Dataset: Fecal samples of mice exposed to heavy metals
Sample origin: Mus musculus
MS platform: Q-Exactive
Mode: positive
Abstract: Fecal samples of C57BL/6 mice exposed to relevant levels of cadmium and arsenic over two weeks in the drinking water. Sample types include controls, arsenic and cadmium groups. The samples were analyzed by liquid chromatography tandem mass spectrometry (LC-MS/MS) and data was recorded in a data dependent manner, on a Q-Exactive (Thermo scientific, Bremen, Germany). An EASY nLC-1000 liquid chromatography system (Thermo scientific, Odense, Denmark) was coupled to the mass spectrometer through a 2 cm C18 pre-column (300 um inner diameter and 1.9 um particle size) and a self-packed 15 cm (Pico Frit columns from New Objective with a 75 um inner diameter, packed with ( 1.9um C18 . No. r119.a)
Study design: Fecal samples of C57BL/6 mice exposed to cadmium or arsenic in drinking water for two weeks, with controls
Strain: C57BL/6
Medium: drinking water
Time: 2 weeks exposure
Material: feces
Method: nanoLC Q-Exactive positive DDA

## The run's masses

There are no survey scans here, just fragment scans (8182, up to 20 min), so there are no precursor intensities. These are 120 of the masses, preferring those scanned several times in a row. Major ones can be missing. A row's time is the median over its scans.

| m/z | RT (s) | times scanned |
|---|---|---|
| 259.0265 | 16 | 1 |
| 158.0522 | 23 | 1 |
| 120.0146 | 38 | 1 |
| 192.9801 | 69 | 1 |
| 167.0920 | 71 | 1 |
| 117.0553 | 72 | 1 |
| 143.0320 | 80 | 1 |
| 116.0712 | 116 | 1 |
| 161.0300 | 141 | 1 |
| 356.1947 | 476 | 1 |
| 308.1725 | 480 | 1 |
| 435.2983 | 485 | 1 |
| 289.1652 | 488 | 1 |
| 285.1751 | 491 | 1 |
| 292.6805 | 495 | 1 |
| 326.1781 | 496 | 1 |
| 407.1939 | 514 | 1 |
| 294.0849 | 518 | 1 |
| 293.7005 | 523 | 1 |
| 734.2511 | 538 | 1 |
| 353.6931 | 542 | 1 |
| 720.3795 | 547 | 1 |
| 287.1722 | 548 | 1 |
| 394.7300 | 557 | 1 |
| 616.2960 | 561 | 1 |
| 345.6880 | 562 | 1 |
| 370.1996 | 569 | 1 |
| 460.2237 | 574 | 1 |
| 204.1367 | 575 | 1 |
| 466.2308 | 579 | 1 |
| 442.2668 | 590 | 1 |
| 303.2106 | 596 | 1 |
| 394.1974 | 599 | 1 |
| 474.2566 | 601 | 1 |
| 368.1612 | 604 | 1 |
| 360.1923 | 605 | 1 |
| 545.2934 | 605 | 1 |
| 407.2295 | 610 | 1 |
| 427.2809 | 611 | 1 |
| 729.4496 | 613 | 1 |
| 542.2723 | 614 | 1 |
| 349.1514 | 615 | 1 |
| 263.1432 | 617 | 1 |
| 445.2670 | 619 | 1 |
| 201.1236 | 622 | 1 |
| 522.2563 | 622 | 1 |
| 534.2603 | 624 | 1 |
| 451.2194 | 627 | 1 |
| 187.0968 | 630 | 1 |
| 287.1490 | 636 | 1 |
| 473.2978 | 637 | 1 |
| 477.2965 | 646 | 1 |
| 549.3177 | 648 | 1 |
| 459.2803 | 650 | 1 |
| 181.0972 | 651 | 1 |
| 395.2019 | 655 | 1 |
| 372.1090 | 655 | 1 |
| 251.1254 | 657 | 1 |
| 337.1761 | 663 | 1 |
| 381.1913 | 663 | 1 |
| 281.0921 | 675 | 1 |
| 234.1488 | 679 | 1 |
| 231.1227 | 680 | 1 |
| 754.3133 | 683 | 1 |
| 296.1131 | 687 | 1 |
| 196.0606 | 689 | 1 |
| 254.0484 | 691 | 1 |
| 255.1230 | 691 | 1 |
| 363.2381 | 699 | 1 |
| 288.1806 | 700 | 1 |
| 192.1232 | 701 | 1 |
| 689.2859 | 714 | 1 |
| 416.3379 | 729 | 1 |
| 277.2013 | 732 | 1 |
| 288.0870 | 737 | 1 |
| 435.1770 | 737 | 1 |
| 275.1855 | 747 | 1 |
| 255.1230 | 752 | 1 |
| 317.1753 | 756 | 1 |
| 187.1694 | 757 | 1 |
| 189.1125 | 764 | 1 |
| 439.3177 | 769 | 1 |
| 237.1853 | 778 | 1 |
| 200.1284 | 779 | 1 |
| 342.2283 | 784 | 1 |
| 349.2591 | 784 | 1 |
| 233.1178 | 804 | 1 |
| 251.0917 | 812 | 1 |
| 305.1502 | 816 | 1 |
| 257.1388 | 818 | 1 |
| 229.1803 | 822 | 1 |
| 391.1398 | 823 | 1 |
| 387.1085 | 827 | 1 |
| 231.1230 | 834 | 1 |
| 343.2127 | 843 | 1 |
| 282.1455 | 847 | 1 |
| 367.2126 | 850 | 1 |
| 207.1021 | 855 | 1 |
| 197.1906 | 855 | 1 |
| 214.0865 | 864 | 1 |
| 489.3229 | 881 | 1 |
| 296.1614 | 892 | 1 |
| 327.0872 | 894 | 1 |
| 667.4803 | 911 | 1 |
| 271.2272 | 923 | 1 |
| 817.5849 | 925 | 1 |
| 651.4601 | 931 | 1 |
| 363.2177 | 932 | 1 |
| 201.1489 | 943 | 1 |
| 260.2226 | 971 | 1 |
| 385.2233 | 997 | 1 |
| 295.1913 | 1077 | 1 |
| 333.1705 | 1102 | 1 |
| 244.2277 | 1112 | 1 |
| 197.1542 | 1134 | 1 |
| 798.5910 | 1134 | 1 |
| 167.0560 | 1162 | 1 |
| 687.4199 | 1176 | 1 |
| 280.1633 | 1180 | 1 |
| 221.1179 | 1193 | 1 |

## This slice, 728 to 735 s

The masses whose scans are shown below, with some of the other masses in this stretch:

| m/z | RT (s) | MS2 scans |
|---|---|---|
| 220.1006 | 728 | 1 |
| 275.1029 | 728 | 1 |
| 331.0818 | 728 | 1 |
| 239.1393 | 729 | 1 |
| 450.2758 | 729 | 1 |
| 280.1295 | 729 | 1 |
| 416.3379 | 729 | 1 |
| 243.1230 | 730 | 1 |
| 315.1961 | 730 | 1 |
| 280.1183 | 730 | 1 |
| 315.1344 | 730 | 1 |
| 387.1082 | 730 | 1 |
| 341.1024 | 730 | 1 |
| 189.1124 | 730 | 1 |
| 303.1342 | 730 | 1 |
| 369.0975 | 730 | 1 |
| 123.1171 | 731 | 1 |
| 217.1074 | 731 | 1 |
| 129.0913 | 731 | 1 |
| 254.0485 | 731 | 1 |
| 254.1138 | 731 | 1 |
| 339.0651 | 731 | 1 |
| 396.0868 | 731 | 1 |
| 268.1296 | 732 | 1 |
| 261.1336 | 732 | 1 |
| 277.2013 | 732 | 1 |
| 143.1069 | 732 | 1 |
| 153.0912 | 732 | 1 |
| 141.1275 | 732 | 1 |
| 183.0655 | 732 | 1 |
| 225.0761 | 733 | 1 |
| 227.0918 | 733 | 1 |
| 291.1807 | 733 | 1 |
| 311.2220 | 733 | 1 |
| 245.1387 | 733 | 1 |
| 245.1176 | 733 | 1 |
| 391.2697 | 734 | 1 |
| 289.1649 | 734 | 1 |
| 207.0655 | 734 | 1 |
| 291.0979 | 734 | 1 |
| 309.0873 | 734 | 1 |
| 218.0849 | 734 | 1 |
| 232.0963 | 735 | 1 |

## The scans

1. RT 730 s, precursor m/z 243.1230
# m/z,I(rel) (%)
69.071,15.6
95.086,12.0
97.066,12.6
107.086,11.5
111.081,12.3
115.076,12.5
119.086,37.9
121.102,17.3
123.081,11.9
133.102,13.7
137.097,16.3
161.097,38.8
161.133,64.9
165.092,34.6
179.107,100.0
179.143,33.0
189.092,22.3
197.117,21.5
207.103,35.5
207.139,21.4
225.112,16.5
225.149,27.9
Composition C12H19O5+; not identified further. (p = 0.93).
Peaks: 69.071: C5H9+ (C7H10O5 lost) | 95.086: C7H11+ (C5H8O5 lost) | 97.066: C6H9O+ (C6H10O4 lost) | 107.086: C8H11+ (C4H8O5 lost) | 111.081: C7H11O+ (C5H8O4 lost) | 115.076: C6H11O2+ (C6H8O3 lost) | 119.086: C9H11+ (C3H8O5 lost) | 121.102: C9H13+ (C3H6O5 lost) | 123.081: C8H11O+ (C4H8O4 lost) | 133.102: C10H13+ (C2H6O5 lost) | 137.097: C9H13O+ (C3H6O4 lost) | 161.097: C11H13O+ | 165.092: C10H13O2+ (C2H6O3 lost) | 179.107: C11H15O2+ (CH2O2 + H2O lost) | 189.092: C12H13O2+ (3 H2O lost) | 207.103: C12H15O3+ (2 H2O lost) | 225.112: C12H17O4+ (H2O lost)

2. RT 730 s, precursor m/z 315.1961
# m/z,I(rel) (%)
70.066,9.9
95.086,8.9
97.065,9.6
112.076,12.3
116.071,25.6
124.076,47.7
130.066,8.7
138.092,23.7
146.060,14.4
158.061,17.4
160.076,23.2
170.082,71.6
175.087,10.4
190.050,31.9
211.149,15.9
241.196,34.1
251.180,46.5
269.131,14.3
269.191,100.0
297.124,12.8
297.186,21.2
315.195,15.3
Composition C20H27O3+; not identified further. Some main peaks are unassigned, so the spectrum may be mixed.

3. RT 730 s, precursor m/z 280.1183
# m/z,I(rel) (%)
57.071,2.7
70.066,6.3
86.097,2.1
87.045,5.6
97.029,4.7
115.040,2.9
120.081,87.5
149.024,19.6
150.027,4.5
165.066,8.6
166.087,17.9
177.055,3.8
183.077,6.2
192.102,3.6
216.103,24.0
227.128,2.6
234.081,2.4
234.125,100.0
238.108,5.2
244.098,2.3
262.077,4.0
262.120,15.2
C14H18NO5+; most likely C14H17NO5 as [M+H]+. No structure assigned. (p = 0.87). Class: Carboxylic acids and derivatives. A better scan would help confirm this.
Peaks: 70.066: C4H8N+ | 87.045: C4H7O2+ (C10H11NO3 lost) | 97.029: C5H5O2+ (C9H13NO3 lost) | 120.081: C8H10N+ (C6H8O5 lost) | 149.024: C8H5O3+ (C6H13NO2 lost) | 166.087: C9H12NO2+ (C5H6O3 lost) | 216.103: C13H14NO2+ (CH2O2 + H2O lost) | 238.108: C12H16NO4+ (C2H2O lost)

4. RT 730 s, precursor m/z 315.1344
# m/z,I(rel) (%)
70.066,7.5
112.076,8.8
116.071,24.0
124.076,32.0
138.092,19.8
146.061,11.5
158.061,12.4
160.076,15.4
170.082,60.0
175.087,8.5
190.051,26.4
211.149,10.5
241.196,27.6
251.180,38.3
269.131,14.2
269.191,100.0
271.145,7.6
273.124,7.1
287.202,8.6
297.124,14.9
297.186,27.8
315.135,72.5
Best ion formula, uncertain: C17H19N2O4+. (p = 0.57).
Peaks: 70.066: C4H8N+ | 112.076: C6H10NO+ | 116.071: C5H10NO2+ (C12H9NO2 lost) | 124.076: C7H10NO+ (C10H9NO3 lost) | 138.092: C8H12NO+ (C9H7NO3 lost) | 146.061: C9H8NO+ (C8H11NO3 lost) | 158.061: C10H8NO+ (C7H11NO3 lost) | 160.076: C10H10NO+ (C7H9NO3 lost) | 170.082: C8H12NO3+ (C9H7NO lost) | 175.087: C10H11N2O+ (C7H8O3 lost) | 190.051: C10H8NO3+ (C7H11NO lost) | 211.149: C16H19+ (CN2O4 lost) | 269.131: C16H17N2O2+ (CH2O2 lost) | 271.145: C16H19N2O2+ (CO2 lost) | 273.124: C15H17N2O3+ (C2H2O lost) | 297.124: C17H17N2O3+ (H2O lost) | 315.135: precursor

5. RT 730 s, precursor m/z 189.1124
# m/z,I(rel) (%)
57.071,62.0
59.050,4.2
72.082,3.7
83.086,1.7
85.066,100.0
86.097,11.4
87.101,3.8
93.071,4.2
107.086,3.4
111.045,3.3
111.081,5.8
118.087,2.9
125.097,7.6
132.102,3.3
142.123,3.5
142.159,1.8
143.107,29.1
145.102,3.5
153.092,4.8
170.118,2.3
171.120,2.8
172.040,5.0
Precursor ion composition C9H17O4+; no structure assigned.
Peaks: 57.071: C4H9+ (C5H8O4 lost) | 59.050: C3H7O+ (C6H10O3 lost) | 85.066: C5H9O+ (C4H8O3 lost) | 93.071: C7H9+ | 111.081: C7H11O+ (C2H6O3 lost) | 125.097: C8H13O+ (CH2O2 + H2O lost) | 143.107: C8H15O2+ (CH2O2 lost) | 153.092: C9H13O2+ (2 H2O lost)

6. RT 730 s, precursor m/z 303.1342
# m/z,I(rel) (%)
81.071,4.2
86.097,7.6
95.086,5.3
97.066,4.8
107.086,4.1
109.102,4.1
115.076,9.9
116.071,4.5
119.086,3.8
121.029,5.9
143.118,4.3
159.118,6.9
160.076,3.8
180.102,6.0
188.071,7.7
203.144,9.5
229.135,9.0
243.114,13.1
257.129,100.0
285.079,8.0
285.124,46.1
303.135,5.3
C16H19N2O4+; most likely C16H18N2O4 as [M+H]+. No structure assigned. (p = 0.87).
Peaks: 81.071: C6H9+ | 86.097: C5H12N+ | 95.086: C7H11+ | 97.066: C6H9O+ | 107.086: C8H11+ (C8H8N2O4 lost) | 109.102: C8H13+ (C8H6N2O4 lost) | 115.076: C6H11O2+ (C10H8N2O2 lost) | 116.071: C5H10NO2+ (C11H9NO2 lost) | 121.029: C7H5O2+ (C9H14N2O2 lost) | 159.118: C12H15+ (C4H4N2O4 lost) | 180.102: C10H14NO2+ (C6H5NO2 lost) | 188.071: C11H10NO2+ (C5H9NO2 lost) | 203.144: C14H19O+ (C2N2O3 lost) | 229.135: C14H17N2O+ (C2H2O3 lost) | 243.114: C14H15N2O2+ (C2H4O2 lost) | 257.129: C15H17N2O2+ (CH2O2 lost) | 285.124: C16H17N2O3+ (H2O lost) | 303.135: precursor

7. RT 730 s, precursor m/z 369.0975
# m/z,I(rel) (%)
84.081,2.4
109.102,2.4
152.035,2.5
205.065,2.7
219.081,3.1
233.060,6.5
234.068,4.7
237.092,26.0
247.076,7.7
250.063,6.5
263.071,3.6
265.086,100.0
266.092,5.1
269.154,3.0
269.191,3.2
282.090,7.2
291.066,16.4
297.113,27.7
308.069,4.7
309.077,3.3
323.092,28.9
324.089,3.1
Best ion formula, uncertain: C20H17O7+. (p = 0.63).
Ranked candidates for C20H18O8 [M+H-H2O]+: DCA-CC, COc1cc(C2Oc3c(OC)cc(C=CC(=O)O)cc3C2C(=O)O)ccc1O 9% | COc1cc(C=C2C(=O)OC(c3ccc(O)c(OC)c3)C2C(=O)O)ccc1O 7% | Dehydrodiferulic dilactone, COc1cc(C2OC(=O)C3C(c4ccc(O)c(OC)c4)OC(=O)C23)ccc1O 7% | COc1cc(C=C(C(=O)O)C(=Cc2ccc(O)c(OC)c2)C(=O)O)ccc1O 3% | something else 74%
Peaks: 233.060: C16H9O2+ (C4H8O5 lost) | 237.092: C16H13O2+ (C4H4O5 lost) | 247.076: C17H11O2+ (C3H6O5 lost) | 265.086: C17H13O3+ (C3H4O4 lost) | 291.066: C18H11O4+ (C2H6O3 lost) | 297.113: C18H17O4+ (C2O3 lost) | 323.092: C19H15O5+ (CH2O2 lost)

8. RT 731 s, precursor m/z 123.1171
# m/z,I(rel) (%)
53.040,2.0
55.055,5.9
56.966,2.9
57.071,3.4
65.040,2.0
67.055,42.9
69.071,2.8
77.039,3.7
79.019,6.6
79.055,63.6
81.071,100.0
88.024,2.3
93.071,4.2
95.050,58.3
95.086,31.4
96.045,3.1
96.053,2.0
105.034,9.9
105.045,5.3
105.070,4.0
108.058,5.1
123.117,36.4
Composition C9H15+; not identified further. May be an in-source fragment. (p = 0.98).
Peaks: 55.055: C4H7+ (C5H8 lost) | 67.055: C5H7+ (C4H8 lost) | 79.055: C6H7+ (C3H8 lost) | 81.071: C6H9+ (C3H6 lost) | 93.071: C7H9+ (C2H6 lost) | 95.086: C7H11+ (C2H4 lost) | 123.117: precursor

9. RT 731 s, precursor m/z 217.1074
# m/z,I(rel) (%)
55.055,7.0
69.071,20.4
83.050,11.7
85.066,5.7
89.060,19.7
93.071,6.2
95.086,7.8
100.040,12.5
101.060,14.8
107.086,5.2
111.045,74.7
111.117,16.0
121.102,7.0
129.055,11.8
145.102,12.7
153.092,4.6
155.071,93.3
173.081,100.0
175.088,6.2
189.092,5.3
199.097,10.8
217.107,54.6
C10H17O5+; most likely C10H16O5 as [M+H]+. No structure assigned. (p = 0.71).
Peaks: 55.055: C4H7+ (C6H10O5 lost) | 69.071: C5H9+ (C5H8O5 lost) | 83.050: C5H7O+ (C5H10O4 lost) | 85.066: C5H9O+ (C5H8O4 lost) | 89.060: C4H9O2+ (C6H8O3 lost) | 93.071: C7H9+ (C3H8O5 lost) | 95.086: C7H11+ (C3H6O5 lost) | 101.060: C5H9O2+ (C5H8O3 lost) | 107.086: C8H11+ (C2H6O5 lost) | 111.045: C6H7O2+ (C4H10O3 lost) | 111.117: C8H15+ (C2H2O5 lost) | 121.102: C9H13+ (CH4O5 lost) | 129.055: C6H9O3+ (C4H8O2 lost) | 153.092: C9H13O2+ (CH2O2 + H2O lost) | 155.071: C8H11O3+ (C2H6O2 lost) | 173.081: C8H13O4+ (C2H4O lost) | 199.097: C10H15O4+ (H2O lost) | 217.107: precursor

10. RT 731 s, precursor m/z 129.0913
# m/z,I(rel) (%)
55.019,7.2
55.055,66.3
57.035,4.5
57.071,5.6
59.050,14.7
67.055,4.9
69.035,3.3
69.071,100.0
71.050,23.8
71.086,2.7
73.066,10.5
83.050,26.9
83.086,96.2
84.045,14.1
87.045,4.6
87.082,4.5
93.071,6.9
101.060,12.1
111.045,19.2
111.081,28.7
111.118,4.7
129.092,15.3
C7H13O2+; most likely C7H12O2 as [M+H]+. No structure assigned. (p = 0.91).
Peaks: 55.019: C3H3O+ (C4H10O lost) | 55.055: C4H7+ (C3H6O2 lost) | 57.035: C3H5O+ (C4H8O lost) | 57.071: C4H9+ (C3H4O2 lost) | 59.050: C3H7O+ (C4H6O lost) | 67.055: C5H7+ (C2H6O2 lost) | 69.071: C5H9+ (C2H4O2 lost) | 71.050: C4H7O+ (C3H6O lost) | 73.066: C4H9O+ (C3H4O lost) | 83.050: C5H7O+ (C2H6O lost) | 83.086: C6H11+ (CH2O2 lost) | 87.045: C4H7O2+ (C3H6 lost) | 87.082: C5H11O+ (C2H2O lost) | 93.071: C7H9+ (2 H2O lost) | 101.060: C5H9O2+ (C2H4 lost) | 111.081: C7H11O+ (H2O lost) | 129.092: precursor

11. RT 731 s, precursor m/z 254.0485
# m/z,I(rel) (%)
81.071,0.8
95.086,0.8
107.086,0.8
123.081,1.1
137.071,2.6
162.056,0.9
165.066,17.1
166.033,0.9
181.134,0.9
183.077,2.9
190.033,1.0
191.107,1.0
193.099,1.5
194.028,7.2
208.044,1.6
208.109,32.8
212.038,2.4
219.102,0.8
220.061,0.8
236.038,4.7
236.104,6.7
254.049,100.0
Neutral losses: H2O to 236.038, C2H4O2 to 194.028.

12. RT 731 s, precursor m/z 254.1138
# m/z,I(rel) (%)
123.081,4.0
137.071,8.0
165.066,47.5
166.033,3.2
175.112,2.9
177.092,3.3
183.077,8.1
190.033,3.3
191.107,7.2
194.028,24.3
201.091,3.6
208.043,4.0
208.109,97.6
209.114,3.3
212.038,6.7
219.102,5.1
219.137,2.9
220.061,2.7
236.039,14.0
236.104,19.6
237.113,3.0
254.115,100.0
Best ion formula, uncertain: C11H16N3O4+. (p = 0.52).
Ranked candidates for C11H15N3O4 [M+H]+: Cc1nc(=O)[nH]c(C)c1CC(=O)NC(C)C(=O)O 22% | something else 78%
Peaks: 123.081: C8H11O+ (C3H5N3O3 lost) | 137.071: C7H9N2O+ (C4H7NO3 lost) | 165.066: C8H9N2O2+ (C3H7NO2 lost) | 183.077: C8H11N2O3+ (C3H5NO lost) | 208.109: C10H14N3O2+ (CH2O2 lost) | 236.104: C11H14N3O3+ (H2O lost) | 254.115: precursor

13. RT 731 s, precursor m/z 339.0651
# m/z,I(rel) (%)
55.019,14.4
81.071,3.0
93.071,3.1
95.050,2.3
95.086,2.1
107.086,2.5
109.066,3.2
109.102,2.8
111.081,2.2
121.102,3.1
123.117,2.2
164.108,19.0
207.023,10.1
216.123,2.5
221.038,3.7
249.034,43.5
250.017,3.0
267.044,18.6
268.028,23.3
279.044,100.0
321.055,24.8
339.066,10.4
Best ion formula, uncertain: C14H15N2O6S+. A better scan would help confirm this. (p = 0.72).
Peaks: 55.019: C3H3O+ | 207.023: C9H7N2O2S+ (C5H8O4 lost) | 249.034: C11H9N2O3S+ (C3H6O3 lost) | 267.044: C11H11N2O4S+ (C3H4O2 lost) | 268.028: C11H10NO5S+ (C3H5NO lost) | 279.044: C12H11N2O4S+ (C2H4O2 lost) | 321.055: C14H13N2O5S+ (H2O lost) | 339.066: precursor

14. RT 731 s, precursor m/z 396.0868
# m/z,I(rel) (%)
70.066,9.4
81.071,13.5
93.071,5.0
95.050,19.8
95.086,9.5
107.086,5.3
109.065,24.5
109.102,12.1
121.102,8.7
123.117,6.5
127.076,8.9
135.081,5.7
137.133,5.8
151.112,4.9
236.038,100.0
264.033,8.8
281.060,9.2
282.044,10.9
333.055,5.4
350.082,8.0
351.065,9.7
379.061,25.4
Best formula C16H17N3O7S as [M+H]+; not identified further.
Peaks: 70.066: C4H8N+ | 81.071: C6H9+ | 93.071: C7H9+ | 95.050: C6H7O+ | 95.086: C7H11+ | 107.086: C8H11+ | 109.065: C7H9O+ | 109.102: C8H13+ | 121.102: C9H13+ | 127.076: C7H11O2+ | 135.081: C9H11O+ | 151.112: C10H15O+ | 236.038: C11H10NO3S+ (C5H8N2O4 lost) | 264.033: C12H10NO4S+ (C4H8N2O3 lost) | 281.060: C12H13N2O4S+ (C4H5NO3 lost) | 282.044: C12H12NO5S+ (C4H6N2O2 lost) | 333.055: C15H13N2O5S+ (CH5NO2 lost) | 350.082: C15H16N3O5S+ (CH2O2 lost) | 351.065: C15H15N2O6S+ (CH3NO lost) | 379.061: C16H15N2O7S+ (NH3 lost)

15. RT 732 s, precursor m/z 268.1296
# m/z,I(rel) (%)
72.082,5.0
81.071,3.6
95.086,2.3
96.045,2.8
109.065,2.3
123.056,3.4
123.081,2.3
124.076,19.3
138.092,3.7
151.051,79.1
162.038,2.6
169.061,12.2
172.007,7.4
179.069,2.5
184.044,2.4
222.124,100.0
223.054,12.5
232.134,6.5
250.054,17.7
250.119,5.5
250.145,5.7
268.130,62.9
C12H18N3O4+; most likely C12H17N3O4 as [M+H]+. No structure assigned. (p = 0.81). Class: Carboxylic acids and derivatives.
Peaks: 72.082: C4H10N+ (C8H8N2O4 lost) | 124.076: C7H10NO+ (C5H8N2O3 lost) | 151.051: C7H7N2O2+ (C5H11NO2 lost) | 169.061: C7H9N2O3+ (C5H9NO lost) | 222.124: C11H16N3O2+ (CH2O2 lost) | 268.130: precursor

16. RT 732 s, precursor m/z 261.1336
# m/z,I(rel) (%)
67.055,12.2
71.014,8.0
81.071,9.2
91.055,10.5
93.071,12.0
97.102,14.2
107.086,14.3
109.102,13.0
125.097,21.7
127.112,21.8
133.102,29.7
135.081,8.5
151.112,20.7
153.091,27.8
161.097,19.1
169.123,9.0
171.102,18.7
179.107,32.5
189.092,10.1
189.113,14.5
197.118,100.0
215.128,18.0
C12H21O6+; most likely C12H20O6 as [M+H]+. No structure assigned. (p = 0.93).
Ranked candidates for C12H20O6 [M+H]+: O=C(O)CCCCCCCC(=O)CC(O)C(=O)O (in silico) 7% | 8-[(2S,4S)-2,4-dihydroxy-3-oxooxolan-2-yl]octanoic acid, O=C(O)CCCCCCCC1(O)OCC(O)C1=O 4% | something else 89%
Peaks: 67.055: C5H7+ (C7H14O6 lost) | 71.014: C3H3O2+ (C9H18O4 lost) | 81.071: C6H9+ (C6H12O6 lost) | 91.055: C7H7+ | 93.071: C7H9+ (C5H12O6 lost) | 97.102: C7H13+ (C5H8O6 lost) | 107.086: C8H11+ (C4H10O6 lost) | 109.102: C8H13+ (C4H8O6 lost) | 125.097: C8H13O+ (C4H8O5 lost) | 127.112: C8H15O+ (C4H6O5 lost) | 133.102: C10H13+ | 135.081: C9H11O+ | 151.112: C10H15O+ (C2H6O5 lost) | 153.091: C9H13O2+ (C3H8O4 lost) | 161.097: C11H13O+ | 169.123: C10H17O2+ (C2H4O4 lost) | 171.102: C9H15O3+ (C3H6O3 lost) | 179.107: C11H15O2+ | 189.092: C12H13O2+ | 189.113: C9H17O4+ (C3H4O2 lost) | 197.118: C11H17O3+ (CH2O2 + H2O lost) | 215.128: C11H19O4+ (CH2O2 lost)

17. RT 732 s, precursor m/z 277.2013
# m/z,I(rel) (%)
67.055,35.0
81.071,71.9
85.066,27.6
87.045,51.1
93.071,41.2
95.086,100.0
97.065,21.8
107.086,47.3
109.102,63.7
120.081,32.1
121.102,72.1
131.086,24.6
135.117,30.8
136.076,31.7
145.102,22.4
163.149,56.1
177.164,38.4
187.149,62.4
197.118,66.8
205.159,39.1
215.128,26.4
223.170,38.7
Neutral losses: 3 H2O to 223.170. Low-mass fragments fit 120.081 C8H10N+, 87.045 C4H7O2+, 85.066 C5H9O+, 67.055 C5H7+. Often a marker: 120.081 (phenylalanine immonium); isomers are possible.

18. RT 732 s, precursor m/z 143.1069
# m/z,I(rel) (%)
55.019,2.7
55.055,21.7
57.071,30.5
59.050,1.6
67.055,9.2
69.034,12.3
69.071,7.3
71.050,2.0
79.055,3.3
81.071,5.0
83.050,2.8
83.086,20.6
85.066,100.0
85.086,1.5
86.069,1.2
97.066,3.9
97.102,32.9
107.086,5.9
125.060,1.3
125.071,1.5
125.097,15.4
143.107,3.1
Composition C8H15O2+; not identified further. (p = 1.00).
Peaks: 55.055: C4H7+ (C4H8O2 lost) | 57.071: C4H9+ (C4H6O2 lost) | 67.055: C5H7+ (C3H8O2 lost) | 69.034: C4H5O+ (C4H10O lost) | 69.071: C5H9+ (C3H6O2 lost) | 81.071: C6H9+ (C2H6O2 lost) | 83.086: C6H11+ (C2H4O2 lost) | 85.066: C5H9O+ (C3H6O lost) | 97.102: C7H13+ (CH2O2 lost) | 107.086: C8H11+ (2 H2O lost) | 125.097: C8H13O+ (H2O lost) | 143.107: precursor

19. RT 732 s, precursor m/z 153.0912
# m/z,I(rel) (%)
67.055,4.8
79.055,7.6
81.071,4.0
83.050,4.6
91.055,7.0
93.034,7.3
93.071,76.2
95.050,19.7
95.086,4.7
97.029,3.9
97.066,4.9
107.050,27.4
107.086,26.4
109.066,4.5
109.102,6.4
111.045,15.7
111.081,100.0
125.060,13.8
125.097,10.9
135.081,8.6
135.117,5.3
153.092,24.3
Composition C9H13O2+; not identified further. (p = 1.00).
Peaks: 67.055: C5H7+ (C4H6O2 lost) | 79.055: C6H7+ (C3H6O2 lost) | 81.071: C6H9+ (C3H4O2 lost) | 83.050: C5H7O+ (C4H6O lost) | 91.055: C7H7+ (C2H6O2 lost) | 93.034: C6H5O+ (C3H8O lost) | 93.071: C7H9+ (C2H4O2 lost) | 95.050: C6H7O+ (C3H6O lost) | 95.086: C7H11+ (C2H2O2 lost) | 97.066: C6H9O+ (C3H4O lost) | 107.050: C7H7O+ (C2H6O lost) | 107.086: C8H11+ (CH2O2 lost) | 109.066: C7H9O+ (C2H4O lost) | 109.102: C8H13+ (CO2 lost) | 111.045: C6H7O2+ (C3H6 lost) | 111.081: C7H11O+ (C2H2O lost) | 125.060: C7H9O2+ (C2H4 lost) | 125.097: C8H13O+ (CO lost) | 135.081: C9H11O+ (H2O lost) | 153.092: precursor

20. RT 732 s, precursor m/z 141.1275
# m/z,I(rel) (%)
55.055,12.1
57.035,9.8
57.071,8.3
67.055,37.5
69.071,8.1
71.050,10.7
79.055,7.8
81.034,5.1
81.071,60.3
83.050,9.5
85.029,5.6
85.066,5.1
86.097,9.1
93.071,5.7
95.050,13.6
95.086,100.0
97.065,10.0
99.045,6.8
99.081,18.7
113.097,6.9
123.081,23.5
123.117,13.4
C9H17O+; most likely C9H16O as [M+H]+. No structure assigned. (p = 0.96).
Peaks: 55.055: C4H7+ (C5H10O lost) | 57.035: C3H5O+ (C6H12 lost) | 57.071: C4H9+ (C5H8O lost) | 67.055: C5H7+ (C4H10O lost) | 69.071: C5H9+ (C4H8O lost) | 71.050: C4H7O+ (C5H10 lost) | 79.055: C6H7+ | 81.071: C6H9+ (C3H8O lost) | 83.050: C5H7O+ (C4H10 lost) | 85.066: C5H9O+ (C4H8 lost) | 93.071: C7H9+ | 95.086: C7H11+ (C2H6O lost) | 97.065: C6H9O+ (C3H8 lost) | 99.081: C6H11O+ (C3H6 lost) | 113.097: C7H13O+ (C2H4 lost) | 123.117: C9H15+ (H2O lost)

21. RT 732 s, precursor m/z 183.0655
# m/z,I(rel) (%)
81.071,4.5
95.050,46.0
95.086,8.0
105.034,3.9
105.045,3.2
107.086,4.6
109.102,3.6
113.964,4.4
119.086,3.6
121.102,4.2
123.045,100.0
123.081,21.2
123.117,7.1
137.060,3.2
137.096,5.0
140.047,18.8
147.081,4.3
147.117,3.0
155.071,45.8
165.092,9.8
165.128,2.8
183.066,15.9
C9H11O4+; most likely C9H10O4 as [M+H]+. No structure assigned. (p = 0.95).
Ranked candidates for C9H10O4 [M+H]+: Syringaldehyde, COc1cc(C=O)cc(OC)c1O 28% | 5-hydroxy-2,4-dimethoxybenzaldehyde, COc1cc(OC)c(C=O)cc1O 3% | 4-hydroxy-2,5-dimethoxybenzaldehyde, COc1cc(C=O)c(OC)cc1O 3% | something else 66%
Peaks: 81.071: C6H9+ (C3H2O4 lost) | 95.050: C6H7O+ (C3H4O3 lost) | 95.086: C7H11+ (C2O4 lost) | 123.045: C7H7O2+ (C2H4O2 lost) | 140.047: C7H8O3+• | 155.071: C8H11O3+ (CO lost) | 183.066: precursor

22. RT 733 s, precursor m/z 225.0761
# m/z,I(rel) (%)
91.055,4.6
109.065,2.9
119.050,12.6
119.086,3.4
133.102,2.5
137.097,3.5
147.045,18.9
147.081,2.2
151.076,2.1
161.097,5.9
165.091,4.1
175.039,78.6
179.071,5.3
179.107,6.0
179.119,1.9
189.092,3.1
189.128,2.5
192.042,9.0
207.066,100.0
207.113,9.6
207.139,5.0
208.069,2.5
Formula C11H12O5, ion [M+H]+. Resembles Sinapic acid (COc1cc(C=CC(=O)O)cc(OC)c1O) but not peak for peak; possibly an isomer. Class: Phenylpropanoids and polyketides > Cinnamic acids and derivatives.
Peaks: 91.055: C7H7+ (C4H6O5 lost) | 119.050: C8H7O+ (C3H6O4 lost) | 147.045: C9H7O2+ (C2H6O3 lost) | 175.039: C10H7O3+ | 179.071: C10H11O3+ (CH2O2 lost) | 207.066: C11H11O4+ (H2O lost)

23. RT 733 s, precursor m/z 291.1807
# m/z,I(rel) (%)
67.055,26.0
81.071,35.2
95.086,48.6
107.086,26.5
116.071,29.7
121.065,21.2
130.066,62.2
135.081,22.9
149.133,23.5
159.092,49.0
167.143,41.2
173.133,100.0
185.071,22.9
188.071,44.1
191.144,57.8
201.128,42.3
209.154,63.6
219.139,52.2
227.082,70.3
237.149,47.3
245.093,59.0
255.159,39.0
C14H27O6+; most likely C14H26O6 as [M+H]+. No structure assigned. (p = 0.96).
Ranked candidates for C14H26O6 [M+H]+: O=C(O)CC(O)CCCCCCCCC(O)CC(=O)O (in silico) 7% | something else 93%
Peaks: 67.055: C5H7+ | 81.071: C6H9+ | 95.086: C7H11+ (C7H16O6 lost) | 107.086: C8H11+ | 121.065: C8H9O+ | 135.081: C9H11O+ | 149.133: C11H17+ | 167.143: C11H19O+ (C3H8O5 lost) | 173.133: C13H17+ | 191.144: C13H19O+ | 201.128: C14H17O+ | 209.154: C13H21O2+ | 219.139: C14H19O2+ | 237.149: C14H21O3+ (3 H2O lost) | 255.159: C14H23O4+ (2 H2O lost)

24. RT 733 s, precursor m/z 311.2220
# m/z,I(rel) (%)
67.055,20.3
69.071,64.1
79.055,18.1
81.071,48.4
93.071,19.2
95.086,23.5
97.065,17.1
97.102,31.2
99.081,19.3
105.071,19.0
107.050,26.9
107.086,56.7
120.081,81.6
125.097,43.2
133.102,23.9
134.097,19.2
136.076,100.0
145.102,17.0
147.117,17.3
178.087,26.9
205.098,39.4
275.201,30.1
Neutral losses: 2 H2O to 275.201. Low-mass fragments fit 147.117 C11H15+, 134.097 C9H12N+, 133.102 C10H13+, 125.097 C8H13O+, 120.081 C8H10N+, 107.086 C8H11+, 107.050 C7H7O+, 105.071 C8H9+, 99.081 C6H11O+, 97.102 C7H13+, 97.065 C6H9O+, 95.086 C7H11+, 93.071 C7H9+, 81.071 C6H9+, 79.055 C6H7+, 69.071 C5H9+, 67.055 C5H7+. Often a marker: 120.081 (phenylalanine immonium); isomers are possible.

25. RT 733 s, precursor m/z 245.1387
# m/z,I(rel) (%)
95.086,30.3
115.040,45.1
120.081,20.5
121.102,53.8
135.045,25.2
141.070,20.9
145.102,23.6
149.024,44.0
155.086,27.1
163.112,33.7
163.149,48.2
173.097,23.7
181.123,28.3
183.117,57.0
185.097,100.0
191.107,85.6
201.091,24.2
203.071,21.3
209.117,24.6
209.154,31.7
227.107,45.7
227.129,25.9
Neutral losses: H2O to 227.129, 2 H2O to 209.117, 3 H2O to 191.107, CH2O2 + H2O to 181.123. Low-mass fragments fit 121.102 C9H13+, 120.081 C8H10N+, 115.040 C5H7O3+, 95.086 C7H11+. Often a marker: 120.081 (phenylalanine immonium); isomers are possible.

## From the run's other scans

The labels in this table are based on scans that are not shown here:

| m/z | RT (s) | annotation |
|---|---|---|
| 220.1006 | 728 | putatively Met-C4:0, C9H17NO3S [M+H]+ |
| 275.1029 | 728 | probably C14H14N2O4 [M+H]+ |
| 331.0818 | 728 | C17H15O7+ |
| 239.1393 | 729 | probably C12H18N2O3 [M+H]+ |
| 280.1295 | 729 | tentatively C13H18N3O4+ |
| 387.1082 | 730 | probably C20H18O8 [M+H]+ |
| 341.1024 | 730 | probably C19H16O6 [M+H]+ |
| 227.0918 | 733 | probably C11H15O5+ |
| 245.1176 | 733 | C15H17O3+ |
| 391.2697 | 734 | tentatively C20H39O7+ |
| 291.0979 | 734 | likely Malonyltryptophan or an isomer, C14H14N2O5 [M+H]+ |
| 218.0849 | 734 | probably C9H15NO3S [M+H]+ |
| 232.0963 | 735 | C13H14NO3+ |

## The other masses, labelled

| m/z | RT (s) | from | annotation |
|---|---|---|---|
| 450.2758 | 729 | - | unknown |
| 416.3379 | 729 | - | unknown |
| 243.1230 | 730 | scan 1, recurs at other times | C12H19O5+ (perhaps background, or a peak's tail) |
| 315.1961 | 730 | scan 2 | probably C20H27O3+ (the spectrum may be mixed) |
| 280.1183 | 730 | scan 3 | probably C14H17NO5 [M+H]+ |
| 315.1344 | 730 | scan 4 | tentatively C17H19N2O4+ |
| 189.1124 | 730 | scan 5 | C9H17O4+ |
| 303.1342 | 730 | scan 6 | probably C16H18N2O4 [M+H]+ |
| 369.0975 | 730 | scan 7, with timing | probably [M+H-H2O]+ of the molecule that gives 387.1082 (C20H18O8) |
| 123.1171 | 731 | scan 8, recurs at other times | C9H15+ (perhaps background, or a peak's tail) |
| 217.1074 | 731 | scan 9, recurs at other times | probably C10H16O5 [M+H]+ (perhaps background, or a peak's tail) |
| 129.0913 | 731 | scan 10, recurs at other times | probably C7H12O2 [M+H]+ (perhaps background, or a peak's tail) |
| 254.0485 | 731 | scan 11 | unknown |
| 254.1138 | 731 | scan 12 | tentatively C11H16N3O4+ |
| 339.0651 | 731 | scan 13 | tentatively C14H15N2O6S+ |
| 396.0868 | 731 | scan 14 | probably C16H17N3O7S [M+H]+ |
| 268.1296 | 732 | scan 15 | probably C12H17N3O4 [M+H]+ |
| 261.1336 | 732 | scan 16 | probably C12H20O6 [M+H]+ |
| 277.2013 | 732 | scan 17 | unknown |
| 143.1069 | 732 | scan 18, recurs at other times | C8H15O2+ (perhaps background, or a peak's tail) |
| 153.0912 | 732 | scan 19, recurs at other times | C9H13O2+ (perhaps background, or a peak's tail) |
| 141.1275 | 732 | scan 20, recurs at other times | probably C9H16O [M+H]+ (perhaps background, or a peak's tail) |
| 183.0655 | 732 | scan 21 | probably C9H10O4 [M+H]+ |
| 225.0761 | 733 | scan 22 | tentatively Sinapic acid or an isomer, C11H12O5 [M+H]+ |
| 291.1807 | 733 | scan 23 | probably C14H26O6 [M+H]+ |
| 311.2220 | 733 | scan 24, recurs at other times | unknown (perhaps background, or a peak's tail) |
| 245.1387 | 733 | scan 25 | unknown |
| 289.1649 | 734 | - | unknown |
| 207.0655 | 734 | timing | probably [M+H-H2O]+ of the molecule that gives 225.0761 (tentatively Sinapic acid or an isomer) |
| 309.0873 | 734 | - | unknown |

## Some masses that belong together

- At 730 s, 2 masses probably come from one molecule, C20H18O8: 387.1082 [M+H]+ and 369.0975 [M+H-H2O]+.
- At 733 s, 2 masses probably come from one molecule, tentatively Sinapic acid or an isomer (C11H12O5): 225.0761 [M+H]+ and 207.0655 [M+H-H2O]+.